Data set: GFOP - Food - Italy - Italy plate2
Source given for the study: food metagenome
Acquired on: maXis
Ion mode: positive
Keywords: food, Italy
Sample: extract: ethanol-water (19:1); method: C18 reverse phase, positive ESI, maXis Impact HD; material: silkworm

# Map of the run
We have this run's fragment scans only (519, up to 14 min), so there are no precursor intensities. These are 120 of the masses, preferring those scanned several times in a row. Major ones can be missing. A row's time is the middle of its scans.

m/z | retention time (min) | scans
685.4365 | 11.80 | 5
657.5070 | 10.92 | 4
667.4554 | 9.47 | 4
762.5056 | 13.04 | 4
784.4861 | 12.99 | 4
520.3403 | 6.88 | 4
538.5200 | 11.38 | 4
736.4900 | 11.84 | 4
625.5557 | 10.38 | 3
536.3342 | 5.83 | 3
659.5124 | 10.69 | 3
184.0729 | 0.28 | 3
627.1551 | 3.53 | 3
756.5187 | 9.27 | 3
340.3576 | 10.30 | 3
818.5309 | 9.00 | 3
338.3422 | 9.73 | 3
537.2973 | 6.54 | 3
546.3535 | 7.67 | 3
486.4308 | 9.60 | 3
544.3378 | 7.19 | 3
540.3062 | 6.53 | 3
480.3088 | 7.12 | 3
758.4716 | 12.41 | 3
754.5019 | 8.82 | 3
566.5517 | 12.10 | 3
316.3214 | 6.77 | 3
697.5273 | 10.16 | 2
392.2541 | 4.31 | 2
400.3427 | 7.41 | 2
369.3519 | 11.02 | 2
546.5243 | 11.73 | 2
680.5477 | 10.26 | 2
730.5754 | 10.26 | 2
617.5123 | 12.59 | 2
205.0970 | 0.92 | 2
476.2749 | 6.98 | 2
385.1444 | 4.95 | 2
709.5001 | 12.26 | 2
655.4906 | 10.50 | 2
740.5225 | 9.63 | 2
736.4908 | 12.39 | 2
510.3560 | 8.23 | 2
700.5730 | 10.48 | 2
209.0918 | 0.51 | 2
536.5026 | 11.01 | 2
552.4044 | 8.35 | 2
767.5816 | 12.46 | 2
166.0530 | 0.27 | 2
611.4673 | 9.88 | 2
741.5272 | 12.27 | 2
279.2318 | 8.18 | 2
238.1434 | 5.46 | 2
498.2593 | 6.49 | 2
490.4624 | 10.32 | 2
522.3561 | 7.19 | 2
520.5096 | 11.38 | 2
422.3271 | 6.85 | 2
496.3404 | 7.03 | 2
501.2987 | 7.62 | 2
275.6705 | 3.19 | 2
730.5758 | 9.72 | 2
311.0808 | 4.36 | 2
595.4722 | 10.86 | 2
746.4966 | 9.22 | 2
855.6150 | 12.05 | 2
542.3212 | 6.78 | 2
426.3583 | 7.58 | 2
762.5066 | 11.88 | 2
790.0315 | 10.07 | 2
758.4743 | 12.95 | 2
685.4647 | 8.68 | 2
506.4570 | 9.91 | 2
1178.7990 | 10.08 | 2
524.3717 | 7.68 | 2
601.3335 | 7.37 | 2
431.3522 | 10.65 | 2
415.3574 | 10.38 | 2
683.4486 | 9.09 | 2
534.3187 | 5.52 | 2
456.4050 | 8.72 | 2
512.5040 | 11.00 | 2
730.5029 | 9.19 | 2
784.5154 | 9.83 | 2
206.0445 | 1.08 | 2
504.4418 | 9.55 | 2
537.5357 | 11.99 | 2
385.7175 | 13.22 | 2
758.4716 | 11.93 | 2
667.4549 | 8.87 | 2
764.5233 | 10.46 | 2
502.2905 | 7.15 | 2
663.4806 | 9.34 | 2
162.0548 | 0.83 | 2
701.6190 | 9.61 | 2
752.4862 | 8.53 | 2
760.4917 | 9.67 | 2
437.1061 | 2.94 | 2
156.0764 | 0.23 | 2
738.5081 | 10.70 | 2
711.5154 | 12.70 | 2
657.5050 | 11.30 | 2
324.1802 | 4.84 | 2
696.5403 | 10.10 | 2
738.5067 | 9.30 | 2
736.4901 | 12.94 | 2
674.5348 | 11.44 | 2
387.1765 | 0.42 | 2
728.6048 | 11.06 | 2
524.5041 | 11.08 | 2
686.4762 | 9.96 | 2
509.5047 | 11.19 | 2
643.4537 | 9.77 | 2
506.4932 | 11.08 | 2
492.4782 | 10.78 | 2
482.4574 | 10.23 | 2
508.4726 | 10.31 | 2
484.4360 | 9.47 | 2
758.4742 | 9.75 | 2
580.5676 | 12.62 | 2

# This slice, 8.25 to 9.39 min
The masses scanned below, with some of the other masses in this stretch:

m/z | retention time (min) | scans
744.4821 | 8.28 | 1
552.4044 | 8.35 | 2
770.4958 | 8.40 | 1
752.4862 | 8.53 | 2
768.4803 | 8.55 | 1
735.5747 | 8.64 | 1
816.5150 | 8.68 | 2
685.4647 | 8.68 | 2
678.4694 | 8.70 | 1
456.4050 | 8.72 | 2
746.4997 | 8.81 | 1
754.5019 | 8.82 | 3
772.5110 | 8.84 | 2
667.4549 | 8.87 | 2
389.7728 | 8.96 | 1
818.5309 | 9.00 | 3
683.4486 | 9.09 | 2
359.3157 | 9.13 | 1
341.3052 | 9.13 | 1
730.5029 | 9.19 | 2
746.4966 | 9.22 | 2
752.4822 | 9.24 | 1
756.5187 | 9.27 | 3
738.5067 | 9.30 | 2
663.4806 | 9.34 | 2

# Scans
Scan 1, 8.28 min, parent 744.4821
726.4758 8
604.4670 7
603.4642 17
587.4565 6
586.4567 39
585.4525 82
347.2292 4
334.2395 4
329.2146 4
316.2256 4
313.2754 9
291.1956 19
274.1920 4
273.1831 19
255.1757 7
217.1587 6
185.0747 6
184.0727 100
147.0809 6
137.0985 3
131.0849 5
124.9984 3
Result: Ion formula probably C39H71NO10P+. (p = 0.83). Likely class: Glycerophospholipids.
Assigned peaks: 131.0849 = C10H11+; 147.0809 = C10H11O+; 184.0727 = C5H15NO4P+; 217.1587 = C15H21O+; 291.1956 = C18H27O3+; 585.4525 = C37H61O5+; 603.4642 = C37H63O6+

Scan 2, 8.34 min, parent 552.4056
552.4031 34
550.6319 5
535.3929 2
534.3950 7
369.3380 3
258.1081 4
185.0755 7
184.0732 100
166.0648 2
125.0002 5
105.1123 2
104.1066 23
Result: [M+H]+ of LPC 20:0, C28H58NO7P (rule-based lipid annotation).
Assigned peaks: 104.1066 = C5H14NO+; 125.0002 = C2H6O4P+; 184.0732 = C5H15NO4P+; 552.4031 = C28H59NO7P+ (precursor)

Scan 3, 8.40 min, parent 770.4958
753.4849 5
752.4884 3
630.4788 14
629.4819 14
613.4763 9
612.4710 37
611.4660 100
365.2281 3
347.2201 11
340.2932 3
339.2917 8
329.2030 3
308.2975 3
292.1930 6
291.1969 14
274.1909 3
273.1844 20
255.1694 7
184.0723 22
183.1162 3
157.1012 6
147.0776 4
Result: Ion formula probably C41H73NO10P+. (p = 0.68).
Assigned peaks: 157.1012 = C12H13+; 184.0723 = C5H15NO4P+; 273.1844 = C18H25O2+; 291.1969 = C18H27O3+; 347.2201 = C21H31O4+; 630.4788 = C39H67O4P+•

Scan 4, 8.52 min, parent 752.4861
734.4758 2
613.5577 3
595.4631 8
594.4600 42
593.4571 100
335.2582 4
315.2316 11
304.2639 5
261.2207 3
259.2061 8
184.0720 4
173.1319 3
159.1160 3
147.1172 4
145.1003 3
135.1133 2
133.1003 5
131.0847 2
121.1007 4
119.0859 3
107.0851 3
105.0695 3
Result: Ion formula probably C41H71NO9P+. (p = 0.74).
Assigned peaks: 121.1007 = C9H13+; 133.1003 = C10H13+; 259.2061 = C18H27O+; 304.2639 = C20H34NO+; 315.2316 = C21H31O2+; 593.4571 = C39H61O4+

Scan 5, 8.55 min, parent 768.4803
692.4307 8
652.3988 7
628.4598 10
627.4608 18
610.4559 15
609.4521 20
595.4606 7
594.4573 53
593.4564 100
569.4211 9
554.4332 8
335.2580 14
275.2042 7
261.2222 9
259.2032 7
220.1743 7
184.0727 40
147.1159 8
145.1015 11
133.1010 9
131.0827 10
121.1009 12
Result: Ion formula probably C41H71NO10P+. (p = 0.65).
Assigned peaks: 121.1009 = C9H13+; 133.1010 = C10H13+; 145.1015 = C11H13+; 147.1159 = C11H15+; 184.0727 = C5H15NO4P+; 261.2222 = C18H29O+; 335.2580 = C21H35O3+; 569.4211 = C36H57O5+; 609.4521 = C39H61O5+; 627.4608 = C39H63O6+; 628.4598 = C38H62NO6+; 652.3988 = C35H59NO8P+; 692.4307 = C38H63NO8P+ (loss of C3H8O2)

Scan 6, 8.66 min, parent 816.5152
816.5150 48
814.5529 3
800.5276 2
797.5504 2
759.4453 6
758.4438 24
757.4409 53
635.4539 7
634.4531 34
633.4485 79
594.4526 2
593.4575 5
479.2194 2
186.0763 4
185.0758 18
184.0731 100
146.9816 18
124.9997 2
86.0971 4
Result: The ion is C44H76NNaO9P+. (p = 0.93).
Assigned peaks: 86.0971 = C5H12N+; 146.9816 = C2H5NaO4P+; 593.4575 = C39H61O4+; 757.4409 = C41H67NaO9P+ (loss of C3H9N); 816.5150 = C44H76NNaO9P+ (precursor)

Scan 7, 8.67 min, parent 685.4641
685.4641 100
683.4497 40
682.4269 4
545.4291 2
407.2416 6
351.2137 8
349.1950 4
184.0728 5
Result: Candidate ion formulas, none certain: C36H65N2O10+ 0.09.

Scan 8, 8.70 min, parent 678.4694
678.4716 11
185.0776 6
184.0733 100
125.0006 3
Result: Likely the lipid PC 27:1;O (C35H68NO9P, [M+H]+). (p = 0.71).
Assigned peaks: 184.0733 = C5H15NO4P+; 678.4716 = C35H69NO9P+ (precursor)

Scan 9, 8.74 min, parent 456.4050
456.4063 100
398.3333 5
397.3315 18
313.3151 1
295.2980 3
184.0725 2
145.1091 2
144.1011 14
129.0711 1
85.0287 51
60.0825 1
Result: CAR 20:0, C27H53NO4, [M+H]+; acylcarnitine by its class-specific fragments.
Assigned peaks: 85.0287 = C4H5O2+; 144.1011 = C7H14NO2+; 295.2980 = C20H39O+; 397.3315 = C24H45O4+ (loss of C3H9N); 456.4063 = C27H54NO4+ (precursor)

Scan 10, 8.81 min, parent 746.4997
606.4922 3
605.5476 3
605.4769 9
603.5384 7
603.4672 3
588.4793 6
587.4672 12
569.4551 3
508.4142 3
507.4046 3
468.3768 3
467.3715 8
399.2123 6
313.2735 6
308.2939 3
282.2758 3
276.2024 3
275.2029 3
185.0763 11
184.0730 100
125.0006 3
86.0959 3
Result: Ion formula probably C39H73NO10P+. (p = 0.85). Likely class: Glycerophospholipids.
Assigned peaks: 184.0730 = C5H15NO4P+; 313.2735 = C19H37O3+; 467.3715 = C28H51O5+; 587.4672 = C37H63O5+; 605.4769 = C37H65O6+

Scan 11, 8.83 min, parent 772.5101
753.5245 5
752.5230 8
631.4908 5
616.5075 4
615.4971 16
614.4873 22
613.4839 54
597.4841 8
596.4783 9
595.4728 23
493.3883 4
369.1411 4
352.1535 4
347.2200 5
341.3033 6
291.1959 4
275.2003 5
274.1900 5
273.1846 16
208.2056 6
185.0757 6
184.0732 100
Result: Ion formula probably C41H75NO10P+. (p = 0.68).
Assigned peaks: 184.0732 = C5H15NO4P+; 208.2056 = C14H26N+; 273.1846 = C18H25O2+; 275.2003 = C18H27O2+; 291.1959 = C18H27O3+; 341.3033 = C21H41O3+; 347.2200 = C21H31O4+; 595.4728 = C39H63O4+; 597.4841 = C32H70O7P+; 613.4839 = C39H65O5+; 615.4971 = C39H67O5+; 631.4908 = C39H67O6+

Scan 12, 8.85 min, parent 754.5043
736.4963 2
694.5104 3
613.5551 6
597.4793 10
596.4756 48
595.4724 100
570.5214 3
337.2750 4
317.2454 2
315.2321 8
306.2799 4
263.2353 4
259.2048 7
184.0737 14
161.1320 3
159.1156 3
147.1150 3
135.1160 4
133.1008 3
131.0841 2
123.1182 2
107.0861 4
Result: The ion is C41H73NO9P+. (p = 0.92). Likely class: Glycerophospholipids.
Assigned peaks: 184.0737 = C5H15NO4P+; 259.2048 = C18H27O+; 315.2321 = C21H31O2+

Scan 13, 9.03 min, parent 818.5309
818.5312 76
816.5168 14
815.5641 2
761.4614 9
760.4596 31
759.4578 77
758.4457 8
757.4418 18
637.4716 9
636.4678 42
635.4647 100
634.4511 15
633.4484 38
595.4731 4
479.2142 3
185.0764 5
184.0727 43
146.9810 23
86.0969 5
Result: Likely formula C44H78NO9P ([M+Na]+, ion C44H78NNaO9P+). (p = 0.80).
Assigned peaks: 86.0969 = C5H12N+; 146.9810 = C2H5NaO4P+; 759.4578 = C41H69NaO9P+ (loss of C3H9N); 818.5312 = C44H78NNaO9P+ (precursor)

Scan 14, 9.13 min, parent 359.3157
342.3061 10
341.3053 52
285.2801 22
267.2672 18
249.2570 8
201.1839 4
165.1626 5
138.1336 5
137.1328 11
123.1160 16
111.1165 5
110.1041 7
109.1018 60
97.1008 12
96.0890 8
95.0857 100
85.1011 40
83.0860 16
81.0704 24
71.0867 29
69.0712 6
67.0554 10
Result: [M+H]+ of C21H42O4. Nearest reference: MG 18:0; the fit is partial. Class: monoacylglycerol.
Assigned peaks: 81.0704 = C6H9+; 83.0860 = C6H11+; 85.1011 = C6H13+; 95.0857 = C7H11+; 97.1008 = C7H13+; 109.1018 = C8H13+; 111.1165 = C8H15+; 123.1160 = C9H15+; 137.1328 = C10H17+; 249.2570 = C18H33+; 267.2672 = C18H35O+ (loss of C3H8O3); 285.2801 = C18H37O2+ (loss of C3H6O2); 341.3053 = C21H41O3+ (loss of H2O)

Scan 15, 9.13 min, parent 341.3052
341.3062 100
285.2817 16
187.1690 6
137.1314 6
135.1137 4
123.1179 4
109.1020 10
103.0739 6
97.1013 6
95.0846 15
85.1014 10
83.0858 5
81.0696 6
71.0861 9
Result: Appears at about the same time as scan 14, and the two masses fit one molecule, C21H42O4, as [M+H]+ there and [M+H-H2O]+ here. So this ion is probably C21H41O3+.
Assigned peaks: 71.0861 = C5H11+; 81.0696 = C6H9+; 83.0858 = C6H11+; 85.1014 = C6H13+; 95.0846 = C7H11+; 97.1013 = C7H13+; 109.1020 = C8H13+; 187.1690 = C11H23O2+; 341.3062 = C21H41O3+ (precursor)

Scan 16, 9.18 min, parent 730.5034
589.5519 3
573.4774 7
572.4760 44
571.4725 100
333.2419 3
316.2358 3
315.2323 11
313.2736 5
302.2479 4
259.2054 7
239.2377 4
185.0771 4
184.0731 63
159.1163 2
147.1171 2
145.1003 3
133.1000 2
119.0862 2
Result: Ion formula probably C39H73NO9P+. (p = 0.65).
Assigned peaks: 184.0731 = C5H15NO4P+; 259.2054 = C18H27O+; 313.2736 = C19H37O3+; 315.2323 = C21H31O2+; 571.4725 = C37H63O4+

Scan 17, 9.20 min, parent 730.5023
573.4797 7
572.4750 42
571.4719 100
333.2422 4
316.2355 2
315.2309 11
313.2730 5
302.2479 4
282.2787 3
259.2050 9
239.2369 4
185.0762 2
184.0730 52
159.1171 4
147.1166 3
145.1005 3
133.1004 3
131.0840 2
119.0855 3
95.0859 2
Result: Ion formula probably C39H73NO9P+. (p = 0.65).
Assigned peaks: 184.0730 = C5H15NO4P+; 239.2369 = C16H31O+; 259.2050 = C18H27O+; 302.2479 = C20H32NO+; 313.2730 = C19H37O3+; 315.2309 = C21H31O2+; 571.4719 = C37H63O4+

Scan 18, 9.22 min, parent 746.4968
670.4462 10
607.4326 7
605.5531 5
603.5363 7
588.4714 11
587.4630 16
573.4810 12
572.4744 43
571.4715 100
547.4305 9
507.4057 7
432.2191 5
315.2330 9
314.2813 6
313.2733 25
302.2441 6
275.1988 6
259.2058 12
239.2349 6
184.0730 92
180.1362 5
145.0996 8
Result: A weak lead: PS 33:2, C39H72NO10P, [M+H]+. (p = 0.65).
Assigned peaks: 184.0730 = C5H15NO4P+; 259.2058 = C18H27O+; 313.2733 = C19H37O3+; 315.2330 = C21H31O2+; 507.4057 = C31H55O5+; 571.4715 = C37H63O4+; 588.4714 = C37H64O5+•; 607.4326 = C32H64O8P+; 670.4462 = C36H65NO8P+ (loss of C3H8O2)

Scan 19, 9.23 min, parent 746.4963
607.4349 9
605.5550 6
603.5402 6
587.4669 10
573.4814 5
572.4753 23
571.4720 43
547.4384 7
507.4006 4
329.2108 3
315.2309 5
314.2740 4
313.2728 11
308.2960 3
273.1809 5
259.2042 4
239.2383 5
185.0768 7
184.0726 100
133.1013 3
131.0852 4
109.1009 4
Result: A weak lead: PS 33:2, C39H72NO10P, [M+H]+. (p = 0.66).
Assigned peaks: 184.0726 = C5H15NO4P+; 259.2042 = C18H27O+; 313.2728 = C19H37O3+; 315.2309 = C21H31O2+; 571.4720 = C37H63O4+; 587.4669 = C37H63O5+; 607.4349 = C32H64O8P+

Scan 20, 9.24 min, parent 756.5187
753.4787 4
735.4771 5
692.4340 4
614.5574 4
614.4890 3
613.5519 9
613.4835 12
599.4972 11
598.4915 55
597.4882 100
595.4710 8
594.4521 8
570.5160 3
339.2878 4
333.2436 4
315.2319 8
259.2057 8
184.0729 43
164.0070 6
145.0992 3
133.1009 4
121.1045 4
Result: Ion formula probably C41H75NO9P+. (p = 0.65).
Assigned peaks: 133.1009 = C10H13+; 184.0729 = C5H15NO4P+; 259.2057 = C18H27O+; 315.2319 = C21H31O2+; 613.4835 = C39H65O5+

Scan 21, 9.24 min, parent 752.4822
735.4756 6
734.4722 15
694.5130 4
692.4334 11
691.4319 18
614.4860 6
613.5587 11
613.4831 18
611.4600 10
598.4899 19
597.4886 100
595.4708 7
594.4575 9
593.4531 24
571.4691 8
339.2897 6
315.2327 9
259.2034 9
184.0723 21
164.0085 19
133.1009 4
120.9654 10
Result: Precursor loses H2O to 734.4722.

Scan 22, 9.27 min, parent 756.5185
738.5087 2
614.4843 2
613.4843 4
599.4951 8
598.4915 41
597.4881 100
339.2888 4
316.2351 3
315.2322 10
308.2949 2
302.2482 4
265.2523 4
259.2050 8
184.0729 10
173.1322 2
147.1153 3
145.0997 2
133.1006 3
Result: Ion formula probably C41H75NO9P+. (p = 0.65).
Assigned peaks: 184.0729 = C5H15NO4P+; 259.2050 = C18H27O+; 315.2322 = C21H31O2+

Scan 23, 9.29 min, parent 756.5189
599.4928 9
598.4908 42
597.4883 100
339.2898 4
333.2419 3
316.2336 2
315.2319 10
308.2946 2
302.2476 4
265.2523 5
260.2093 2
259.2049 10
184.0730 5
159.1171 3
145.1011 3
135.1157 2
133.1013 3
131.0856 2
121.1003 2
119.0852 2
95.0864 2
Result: Ion formula probably C41H75NO9P+. (p = 0.65).
Assigned peaks: 184.0730 = C5H15NO4P+; 259.2049 = C18H27O+; 265.2523 = C18H33O+; 302.2476 = C20H32NO+; 315.2319 = C21H31O2+; 339.2898 = C21H39O3+

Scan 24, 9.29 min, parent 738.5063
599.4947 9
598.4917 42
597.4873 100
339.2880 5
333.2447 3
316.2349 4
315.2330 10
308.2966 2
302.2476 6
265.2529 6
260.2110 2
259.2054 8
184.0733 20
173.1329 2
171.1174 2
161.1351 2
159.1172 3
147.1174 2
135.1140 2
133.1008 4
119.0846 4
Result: Ion formula probably C41H73NO8P+. (p = 0.90).
Assigned peaks: 184.0733 = C5H15NO4P+; 259.2054 = C18H27O+; 265.2529 = C18H33O+; 302.2476 = C20H32NO+; 315.2330 = C21H31O2+; 339.2880 = C21H39O3+; 597.4873 = C39H65O4+

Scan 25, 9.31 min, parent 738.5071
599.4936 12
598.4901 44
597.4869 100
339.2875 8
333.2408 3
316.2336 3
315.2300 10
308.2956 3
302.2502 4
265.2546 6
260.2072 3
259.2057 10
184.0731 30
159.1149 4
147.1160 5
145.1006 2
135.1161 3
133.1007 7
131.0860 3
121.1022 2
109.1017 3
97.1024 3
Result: The ion is C41H73NO8P+. (p = 1.00). Likely class: Glycerophospholipids.
Assigned peaks: 133.1007 = C10H13+; 147.1160 = C11H15+; 184.0731 = C5H15NO4P+; 259.2057 = C18H27O+; 315.2300 = C21H31O2+; 339.2875 = C21H39O3+; 597.4869 = C39H65O4+

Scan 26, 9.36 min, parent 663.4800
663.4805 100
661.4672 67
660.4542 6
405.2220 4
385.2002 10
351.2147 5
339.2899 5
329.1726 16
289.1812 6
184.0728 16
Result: Candidate ion formulas, none certain: C37H68NaO8+ 0.25.

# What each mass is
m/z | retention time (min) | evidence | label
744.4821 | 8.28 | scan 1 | tentatively C39H71NO10P+
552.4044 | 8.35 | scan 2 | LPC 20:0, C28H58NO7P [M+H]+
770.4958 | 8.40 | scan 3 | tentatively C41H73NO10P+
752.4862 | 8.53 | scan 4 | tentatively C41H71NO9P+
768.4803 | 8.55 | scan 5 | tentatively C41H71NO10P+
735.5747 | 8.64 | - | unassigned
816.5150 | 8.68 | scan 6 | C44H76NNaO9P+
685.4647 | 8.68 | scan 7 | unassigned
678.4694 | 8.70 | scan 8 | likely PC 27:1;O, C35H68NO9P [M+H]+
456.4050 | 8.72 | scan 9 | CAR 20:0, C27H53NO4 [M+H]+
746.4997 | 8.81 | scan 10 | tentatively C39H73NO10P+
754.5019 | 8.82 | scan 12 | C41H73NO9P+
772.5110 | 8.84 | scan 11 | tentatively C41H75NO10P+
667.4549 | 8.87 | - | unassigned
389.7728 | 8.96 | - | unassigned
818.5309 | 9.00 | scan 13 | probably C44H78NO9P [M+Na]+
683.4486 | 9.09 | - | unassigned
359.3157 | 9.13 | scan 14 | tentatively MG 18:0 or an isomer, C21H42O4 [M+H]+
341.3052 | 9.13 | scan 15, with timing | probably [M+H-H2O]+ of the molecule that gives 359.3157 (tentatively MG 18:0 or an isomer)
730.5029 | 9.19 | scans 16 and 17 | tentatively C39H73NO9P+
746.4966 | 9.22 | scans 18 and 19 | tentatively PS 33:2, C39H72NO10P [M+H]+
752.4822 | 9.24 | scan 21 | unassigned
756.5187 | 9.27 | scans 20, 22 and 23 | tentatively C41H75NO9P+
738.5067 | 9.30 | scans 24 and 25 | tentatively C41H73NO8P+
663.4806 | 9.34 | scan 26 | unassigned

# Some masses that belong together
- At 9.13 min, 2 masses probably come from one molecule, tentatively MG 18:0 or an isomer (C21H42O4): 359.3157 [M+H]+ and 341.3052 [M+H-H2O]+.